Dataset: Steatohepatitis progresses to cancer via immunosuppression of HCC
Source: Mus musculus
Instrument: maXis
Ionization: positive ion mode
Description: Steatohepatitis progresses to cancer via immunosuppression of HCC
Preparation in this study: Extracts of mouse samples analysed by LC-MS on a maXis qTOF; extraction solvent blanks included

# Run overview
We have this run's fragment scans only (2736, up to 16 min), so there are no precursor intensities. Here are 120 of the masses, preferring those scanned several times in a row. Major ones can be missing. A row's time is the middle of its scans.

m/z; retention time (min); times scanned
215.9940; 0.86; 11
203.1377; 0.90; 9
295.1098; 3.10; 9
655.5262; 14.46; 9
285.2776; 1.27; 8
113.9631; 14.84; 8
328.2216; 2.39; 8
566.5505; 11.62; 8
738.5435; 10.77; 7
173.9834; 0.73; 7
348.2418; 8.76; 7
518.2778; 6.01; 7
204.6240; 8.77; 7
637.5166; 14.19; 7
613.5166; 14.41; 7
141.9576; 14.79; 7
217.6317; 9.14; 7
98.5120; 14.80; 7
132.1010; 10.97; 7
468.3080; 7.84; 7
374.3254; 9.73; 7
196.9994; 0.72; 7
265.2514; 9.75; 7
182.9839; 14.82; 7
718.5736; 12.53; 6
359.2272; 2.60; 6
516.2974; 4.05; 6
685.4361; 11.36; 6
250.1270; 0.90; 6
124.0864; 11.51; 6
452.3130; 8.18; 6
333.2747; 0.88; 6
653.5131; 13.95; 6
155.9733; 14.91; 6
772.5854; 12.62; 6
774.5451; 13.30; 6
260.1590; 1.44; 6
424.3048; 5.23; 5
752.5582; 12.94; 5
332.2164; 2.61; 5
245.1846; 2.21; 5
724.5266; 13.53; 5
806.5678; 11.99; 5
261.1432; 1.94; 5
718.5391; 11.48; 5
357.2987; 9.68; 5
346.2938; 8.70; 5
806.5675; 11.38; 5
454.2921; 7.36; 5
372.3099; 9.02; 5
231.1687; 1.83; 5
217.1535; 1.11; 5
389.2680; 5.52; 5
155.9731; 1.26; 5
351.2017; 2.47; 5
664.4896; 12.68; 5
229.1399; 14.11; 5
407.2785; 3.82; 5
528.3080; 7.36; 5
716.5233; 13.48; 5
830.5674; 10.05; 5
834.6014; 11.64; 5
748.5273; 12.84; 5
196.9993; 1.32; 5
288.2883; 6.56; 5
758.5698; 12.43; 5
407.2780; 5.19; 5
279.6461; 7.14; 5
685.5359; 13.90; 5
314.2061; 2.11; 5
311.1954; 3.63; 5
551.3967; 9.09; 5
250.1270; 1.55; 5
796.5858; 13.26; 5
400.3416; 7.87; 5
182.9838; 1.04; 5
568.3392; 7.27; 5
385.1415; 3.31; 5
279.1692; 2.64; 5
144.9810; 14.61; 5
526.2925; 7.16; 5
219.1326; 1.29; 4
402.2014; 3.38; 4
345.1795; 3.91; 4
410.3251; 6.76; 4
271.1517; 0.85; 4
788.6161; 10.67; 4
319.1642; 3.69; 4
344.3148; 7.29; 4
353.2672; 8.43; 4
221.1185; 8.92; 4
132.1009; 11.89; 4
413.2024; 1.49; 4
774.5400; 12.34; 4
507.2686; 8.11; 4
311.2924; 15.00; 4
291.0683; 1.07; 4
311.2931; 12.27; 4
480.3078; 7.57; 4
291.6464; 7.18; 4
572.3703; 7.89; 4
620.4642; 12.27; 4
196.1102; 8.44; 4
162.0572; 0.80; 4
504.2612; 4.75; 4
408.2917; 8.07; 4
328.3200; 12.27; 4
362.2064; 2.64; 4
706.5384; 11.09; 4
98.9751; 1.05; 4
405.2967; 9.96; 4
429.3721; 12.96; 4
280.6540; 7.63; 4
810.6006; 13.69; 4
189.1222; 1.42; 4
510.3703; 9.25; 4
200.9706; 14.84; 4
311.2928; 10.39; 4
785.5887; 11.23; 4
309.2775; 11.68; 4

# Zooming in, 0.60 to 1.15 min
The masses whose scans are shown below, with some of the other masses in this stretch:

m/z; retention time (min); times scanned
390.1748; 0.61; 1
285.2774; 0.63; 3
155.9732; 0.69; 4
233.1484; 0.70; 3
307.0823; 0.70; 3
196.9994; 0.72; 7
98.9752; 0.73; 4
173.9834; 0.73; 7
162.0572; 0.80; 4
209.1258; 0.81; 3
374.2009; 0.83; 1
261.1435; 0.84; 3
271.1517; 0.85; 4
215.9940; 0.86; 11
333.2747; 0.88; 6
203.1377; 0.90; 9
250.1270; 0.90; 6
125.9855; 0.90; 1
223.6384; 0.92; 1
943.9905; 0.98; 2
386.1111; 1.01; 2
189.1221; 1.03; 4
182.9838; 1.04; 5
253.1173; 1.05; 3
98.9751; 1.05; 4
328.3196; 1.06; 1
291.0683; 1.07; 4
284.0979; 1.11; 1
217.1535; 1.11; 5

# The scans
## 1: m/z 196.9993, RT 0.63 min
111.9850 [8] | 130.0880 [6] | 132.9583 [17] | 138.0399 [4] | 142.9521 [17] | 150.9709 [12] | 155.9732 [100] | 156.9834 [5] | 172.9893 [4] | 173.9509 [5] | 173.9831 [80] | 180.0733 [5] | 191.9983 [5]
Likely inorganic or metal-containing ion.

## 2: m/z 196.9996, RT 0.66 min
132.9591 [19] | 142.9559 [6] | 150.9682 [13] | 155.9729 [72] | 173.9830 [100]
Likely inorganic or metal-containing ion.

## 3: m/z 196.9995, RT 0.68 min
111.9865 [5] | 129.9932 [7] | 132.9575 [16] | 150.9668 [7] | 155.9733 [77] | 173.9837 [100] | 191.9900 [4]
Likely inorganic or metal-containing ion.

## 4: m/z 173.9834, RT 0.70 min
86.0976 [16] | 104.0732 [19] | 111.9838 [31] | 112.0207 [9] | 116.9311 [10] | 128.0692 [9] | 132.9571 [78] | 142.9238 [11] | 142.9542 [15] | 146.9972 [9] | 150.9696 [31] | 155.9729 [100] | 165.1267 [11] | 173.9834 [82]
Likely inorganic or metal-containing ion.

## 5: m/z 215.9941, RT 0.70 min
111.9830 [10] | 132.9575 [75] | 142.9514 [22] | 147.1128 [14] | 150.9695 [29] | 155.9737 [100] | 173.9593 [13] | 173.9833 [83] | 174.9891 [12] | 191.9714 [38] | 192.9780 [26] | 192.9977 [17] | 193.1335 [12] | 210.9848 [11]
Likely inorganic or metal-containing ion.

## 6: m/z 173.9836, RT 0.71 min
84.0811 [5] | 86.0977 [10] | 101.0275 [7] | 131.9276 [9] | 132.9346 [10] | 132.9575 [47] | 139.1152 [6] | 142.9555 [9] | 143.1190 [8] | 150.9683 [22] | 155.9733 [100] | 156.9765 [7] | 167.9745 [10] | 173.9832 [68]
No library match. No formula scored well. Precursor loses H2O to 155.9733.

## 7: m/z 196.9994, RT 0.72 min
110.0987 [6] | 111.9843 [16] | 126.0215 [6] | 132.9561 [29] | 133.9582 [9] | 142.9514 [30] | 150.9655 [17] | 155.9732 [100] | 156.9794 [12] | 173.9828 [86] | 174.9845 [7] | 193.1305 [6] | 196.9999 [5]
Likely inorganic or metal-containing ion.

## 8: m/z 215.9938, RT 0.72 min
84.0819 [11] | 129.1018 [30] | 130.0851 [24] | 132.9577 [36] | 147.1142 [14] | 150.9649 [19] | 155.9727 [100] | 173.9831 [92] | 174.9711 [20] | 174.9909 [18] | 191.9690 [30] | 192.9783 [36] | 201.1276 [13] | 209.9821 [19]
Likely inorganic or metal-containing ion.

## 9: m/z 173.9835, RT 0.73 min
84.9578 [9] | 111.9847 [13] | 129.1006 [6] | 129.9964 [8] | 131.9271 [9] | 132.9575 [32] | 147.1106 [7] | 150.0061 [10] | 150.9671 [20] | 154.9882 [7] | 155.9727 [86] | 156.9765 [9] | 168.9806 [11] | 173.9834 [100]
Ion formula probably C5H4NO4S+. A better scan would help confirm this.

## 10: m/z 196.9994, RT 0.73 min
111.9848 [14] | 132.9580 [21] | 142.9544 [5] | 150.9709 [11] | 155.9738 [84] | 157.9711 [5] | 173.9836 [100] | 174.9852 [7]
Likely inorganic or metal-containing ion.

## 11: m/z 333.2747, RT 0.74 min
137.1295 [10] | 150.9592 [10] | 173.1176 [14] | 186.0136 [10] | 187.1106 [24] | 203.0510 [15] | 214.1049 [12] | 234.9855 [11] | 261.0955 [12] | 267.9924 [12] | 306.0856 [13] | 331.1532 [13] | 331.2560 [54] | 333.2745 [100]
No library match. No formula scored well.

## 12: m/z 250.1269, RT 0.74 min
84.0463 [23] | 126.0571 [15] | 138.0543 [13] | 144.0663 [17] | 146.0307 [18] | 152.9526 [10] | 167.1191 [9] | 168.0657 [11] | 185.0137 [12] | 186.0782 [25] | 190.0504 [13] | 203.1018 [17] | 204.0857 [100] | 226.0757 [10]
Composition C10H20NO6+; not identified further. A better scan would help confirm this.

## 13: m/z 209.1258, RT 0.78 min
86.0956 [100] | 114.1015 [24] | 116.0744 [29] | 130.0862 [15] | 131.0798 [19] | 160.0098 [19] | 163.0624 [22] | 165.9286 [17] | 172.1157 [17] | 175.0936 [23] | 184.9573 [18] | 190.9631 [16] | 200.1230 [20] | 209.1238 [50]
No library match. No formula scored well. Precursor loses C6H6 to 131.0798. Small ions: 131.0798 C5H11N2O2+, 114.1015 C5H12N3+, 86.0956 C5H12N+.

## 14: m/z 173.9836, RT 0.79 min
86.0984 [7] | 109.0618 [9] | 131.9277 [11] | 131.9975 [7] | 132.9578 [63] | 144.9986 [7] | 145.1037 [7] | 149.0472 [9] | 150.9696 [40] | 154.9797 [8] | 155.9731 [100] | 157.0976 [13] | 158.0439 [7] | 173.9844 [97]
Ion formula probably C5H4NO4S+. A better scan would help confirm this.

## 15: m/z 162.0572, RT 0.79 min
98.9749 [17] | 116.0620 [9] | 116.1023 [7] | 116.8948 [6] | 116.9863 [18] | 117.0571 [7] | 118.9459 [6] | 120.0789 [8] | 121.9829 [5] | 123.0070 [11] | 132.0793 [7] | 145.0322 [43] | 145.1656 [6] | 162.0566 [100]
Ion formula probably C6H12NO2S+.

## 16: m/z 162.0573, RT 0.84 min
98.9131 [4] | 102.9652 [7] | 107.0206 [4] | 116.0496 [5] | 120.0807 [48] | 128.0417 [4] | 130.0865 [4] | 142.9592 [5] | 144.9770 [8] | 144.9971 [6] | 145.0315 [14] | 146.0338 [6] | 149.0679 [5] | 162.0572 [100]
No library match. No formula scored well. Precursor loses NH3 to 145.0315. Small ions: 130.0865 C6H12NO2+.

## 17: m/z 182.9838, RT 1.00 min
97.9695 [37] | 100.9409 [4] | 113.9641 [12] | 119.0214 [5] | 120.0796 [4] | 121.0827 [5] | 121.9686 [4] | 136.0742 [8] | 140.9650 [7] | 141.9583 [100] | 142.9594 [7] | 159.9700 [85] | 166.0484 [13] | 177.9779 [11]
Likely inorganic or metal-containing ion.

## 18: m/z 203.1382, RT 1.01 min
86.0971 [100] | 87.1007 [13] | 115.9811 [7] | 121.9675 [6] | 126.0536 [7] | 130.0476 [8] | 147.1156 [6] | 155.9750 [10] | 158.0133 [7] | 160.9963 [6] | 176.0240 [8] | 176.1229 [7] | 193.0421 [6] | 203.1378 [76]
C9H19N2O3+; most likely C9H18N2O3 as [M+H]+. No structure assigned. Likely class: Carboxylic acids and derivatives.
Annotated peaks:
m/z 86.0971 C5H12N+
m/z 126.0536 C6H8NO2+
m/z 203.1378 C9H19N2O3+ precursor
Possible structures for C9H18N2O3 [M+H]+ (probability):
Leu-ala, CC(C)CC(N)C(=O)NC(C)C(=O)O, p=0.23
Ala-Ile, CCC(C)C(NC(=O)C(C)N)C(=O)O, p=0.03
not listed, p=0.74

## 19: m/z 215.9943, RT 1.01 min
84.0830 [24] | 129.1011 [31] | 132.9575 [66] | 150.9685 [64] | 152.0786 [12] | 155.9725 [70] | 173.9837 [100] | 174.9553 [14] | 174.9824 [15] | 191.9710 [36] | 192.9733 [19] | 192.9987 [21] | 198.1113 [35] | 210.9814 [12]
Likely inorganic or metal-containing ion. A better scan would help confirm this.

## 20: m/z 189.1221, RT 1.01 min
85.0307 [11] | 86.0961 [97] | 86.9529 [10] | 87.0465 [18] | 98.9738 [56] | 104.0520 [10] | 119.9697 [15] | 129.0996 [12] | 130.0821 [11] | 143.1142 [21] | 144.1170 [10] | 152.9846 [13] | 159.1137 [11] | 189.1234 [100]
C8H17N2O3+; most likely C8H16N2O3 as [M+H]+. No structure assigned.

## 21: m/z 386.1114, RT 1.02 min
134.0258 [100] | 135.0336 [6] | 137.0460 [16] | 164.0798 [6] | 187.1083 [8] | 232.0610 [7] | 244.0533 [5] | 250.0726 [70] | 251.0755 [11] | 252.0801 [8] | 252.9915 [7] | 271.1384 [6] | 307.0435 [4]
[M+H]+ of C14H19N5O6S, probably NC(CCSCC1OC(n2cnc3c(O)ncnc32)C(O)C1O)C(=O)O. Likely class: 5'-deoxyribonucleosides.
Annotated peaks:
m/z 134.0258 C4H8NO2S+ (*SCCC(N)C(=O)O)
m/z 137.0460 C5H5N4O+ (*n1cnc2c(O)ncnc21)
m/z 187.1083 C8H15N2O3+
m/z 244.0533 C12H10N3OS+
m/z 252.0801 C11H14N3O2S+
m/z 252.9915 C9H5N2O5S+
m/z 271.1384 C11H19N4O4+
Possible structures for C14H19N5O6S [M+H]+ (probability):
NC(CCSCC1OC(n2cnc3c(O)ncnc32)C(O)C1O)C(=O)O, p=0.80
not listed, p=0.20

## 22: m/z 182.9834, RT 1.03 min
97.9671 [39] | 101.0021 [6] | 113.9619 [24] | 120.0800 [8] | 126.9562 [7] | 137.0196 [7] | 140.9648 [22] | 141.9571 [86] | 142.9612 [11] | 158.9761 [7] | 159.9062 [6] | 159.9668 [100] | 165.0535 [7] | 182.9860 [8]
Likely inorganic or metal-containing ion.

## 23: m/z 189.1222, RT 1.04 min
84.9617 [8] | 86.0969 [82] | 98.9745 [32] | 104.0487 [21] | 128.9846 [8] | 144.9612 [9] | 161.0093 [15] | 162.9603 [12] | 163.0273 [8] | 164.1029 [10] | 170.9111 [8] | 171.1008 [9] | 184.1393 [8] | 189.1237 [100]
C8H17N2O3+; most likely C8H16N2O3 as [M+H]+. No structure assigned. Likely class: Carboxylic acids and derivatives.
Annotated peaks:
m/z 86.0969 C5H12N+
m/z 104.0487 C7H6N+
m/z 189.1237 C8H17N2O3+ precursor
Possible structures for C8H16N2O3 [M+H]+ (probability):
CCCNC(C)C(=O)NCC(=O)O (in silico), p=0.09
N-carbamoyl-2-ethyl-2-methoxybutanamide, CCC(CC)(OC)C(=O)NC(N)=O, p=0.04
not listed, p=0.87

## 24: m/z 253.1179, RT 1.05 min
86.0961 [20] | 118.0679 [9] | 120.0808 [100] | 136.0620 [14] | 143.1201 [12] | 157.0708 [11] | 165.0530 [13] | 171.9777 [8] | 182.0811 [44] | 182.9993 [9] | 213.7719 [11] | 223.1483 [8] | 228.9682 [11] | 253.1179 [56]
Ion formula probably C12H17N2O4+.
Annotated peaks:
m/z 86.0961 C5H12N+
m/z 120.0808 C8H10N+
m/z 136.0620 C7H8N2O+•
m/z 165.0530 C9H9O3+ (loss of C3H8N2O)
m/z 182.0811 C9H12NO3+ (loss of C3H5NO)
m/z 253.1179 C12H17N2O4+ precursor
Possible structures for C12H16N2O4 [M+H]+ (probability):
H-Phe-Ser-OH, NC(Cc1ccccc1)C(=O)NC(CO)C(=O)O, p=0.14
not listed, p=0.86

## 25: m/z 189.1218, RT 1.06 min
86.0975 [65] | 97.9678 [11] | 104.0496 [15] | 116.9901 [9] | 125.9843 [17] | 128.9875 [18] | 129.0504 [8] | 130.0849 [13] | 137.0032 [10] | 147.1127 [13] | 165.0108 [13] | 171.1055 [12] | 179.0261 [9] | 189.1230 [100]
Ion formula probably C8H17N2O3+.

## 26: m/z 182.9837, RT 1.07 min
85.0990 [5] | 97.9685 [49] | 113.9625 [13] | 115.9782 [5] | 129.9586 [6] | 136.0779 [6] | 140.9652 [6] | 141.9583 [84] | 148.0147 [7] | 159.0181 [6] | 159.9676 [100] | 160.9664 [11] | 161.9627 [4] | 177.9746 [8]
Likely inorganic or metal-containing ion.

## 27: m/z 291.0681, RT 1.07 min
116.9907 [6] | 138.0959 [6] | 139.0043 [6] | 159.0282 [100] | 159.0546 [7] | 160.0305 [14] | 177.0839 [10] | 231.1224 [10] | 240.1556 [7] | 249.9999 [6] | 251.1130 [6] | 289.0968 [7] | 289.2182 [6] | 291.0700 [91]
C10H12N4NaO5+; most likely C10H12N4O5 as [M+Na]+. No structure assigned. Another ion of the same compound would help confirm this.
Annotated peaks:
m/z 159.0546 C9H7N2O+
m/z 291.0700 C10H12N4NaO5+ precursor

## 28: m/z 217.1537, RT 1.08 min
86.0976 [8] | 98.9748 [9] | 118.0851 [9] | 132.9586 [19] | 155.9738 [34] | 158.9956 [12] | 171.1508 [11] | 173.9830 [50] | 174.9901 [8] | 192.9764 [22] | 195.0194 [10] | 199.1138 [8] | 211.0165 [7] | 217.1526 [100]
Composition C10H21N2O3+; not identified further. A better scan would help confirm this. Much of the strong signal is not assigned to this ion.

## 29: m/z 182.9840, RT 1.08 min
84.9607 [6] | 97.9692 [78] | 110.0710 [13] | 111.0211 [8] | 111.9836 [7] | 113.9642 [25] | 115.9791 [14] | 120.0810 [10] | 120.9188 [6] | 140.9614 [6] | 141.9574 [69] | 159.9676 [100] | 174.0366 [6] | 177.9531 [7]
Likely inorganic or metal-containing ion.

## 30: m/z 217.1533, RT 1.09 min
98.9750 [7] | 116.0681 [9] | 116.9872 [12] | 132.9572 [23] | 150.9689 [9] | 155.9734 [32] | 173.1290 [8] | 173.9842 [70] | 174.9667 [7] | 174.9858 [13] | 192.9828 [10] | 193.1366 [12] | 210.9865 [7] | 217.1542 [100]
Composition C10H21N2O3+; not identified further. A better scan would help confirm this. Much of the strong signal is not assigned to this ion.

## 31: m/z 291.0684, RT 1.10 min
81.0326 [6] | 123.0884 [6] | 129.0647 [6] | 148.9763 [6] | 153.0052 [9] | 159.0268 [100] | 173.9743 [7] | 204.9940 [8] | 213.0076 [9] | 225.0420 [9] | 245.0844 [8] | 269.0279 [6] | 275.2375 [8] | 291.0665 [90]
C10H12N4NaO5+; most likely C10H12N4O5 as [M+Na]+. No structure assigned. Another ion of the same compound would help confirm this.
Annotated peaks:
m/z 81.0326 C5H5O+
m/z 129.0647 C5H9N2O2+
m/z 159.0268 C5H4N4NaO+
m/z 291.0665 C10H12N4NaO5+ precursor

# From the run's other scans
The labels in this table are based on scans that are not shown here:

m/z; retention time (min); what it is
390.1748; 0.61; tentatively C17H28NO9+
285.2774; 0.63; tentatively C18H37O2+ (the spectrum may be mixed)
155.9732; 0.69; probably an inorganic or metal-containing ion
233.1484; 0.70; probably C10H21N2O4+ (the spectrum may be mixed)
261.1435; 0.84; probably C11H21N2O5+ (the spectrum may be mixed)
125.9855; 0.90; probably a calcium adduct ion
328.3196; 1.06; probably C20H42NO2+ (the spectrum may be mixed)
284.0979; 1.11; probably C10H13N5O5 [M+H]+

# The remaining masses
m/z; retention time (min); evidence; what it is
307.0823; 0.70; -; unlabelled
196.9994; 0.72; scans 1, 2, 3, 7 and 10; probably an inorganic or metal-containing ion
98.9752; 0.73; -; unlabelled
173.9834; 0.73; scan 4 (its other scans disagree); probably an inorganic or metal-containing ion
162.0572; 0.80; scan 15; tentatively C6H12NO2S+
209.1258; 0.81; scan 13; unlabelled
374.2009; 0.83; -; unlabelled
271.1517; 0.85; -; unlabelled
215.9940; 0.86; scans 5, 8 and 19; probably an inorganic or metal-containing ion
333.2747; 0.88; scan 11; unlabelled
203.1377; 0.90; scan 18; probably C9H18N2O3 [M+H]+
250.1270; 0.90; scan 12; probably C10H20NO6+
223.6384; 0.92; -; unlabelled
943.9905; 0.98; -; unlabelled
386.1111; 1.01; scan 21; likely NC(CCSCC1OC(n2cnc3c(O)ncnc32)C(O)C1O)C(=O)O, C14H19N5O6S [M+H]+
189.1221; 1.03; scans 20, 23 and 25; probably C8H16N2O3 [M+H]+
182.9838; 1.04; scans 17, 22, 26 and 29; probably an inorganic or metal-containing ion
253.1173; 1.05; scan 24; tentatively C12H17N2O4+
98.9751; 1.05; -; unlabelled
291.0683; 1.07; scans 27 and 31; probably C10H12N4O5 [M+Na]+
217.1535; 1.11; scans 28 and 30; probably C10H21N2O3+ (the spectrum may be mixed)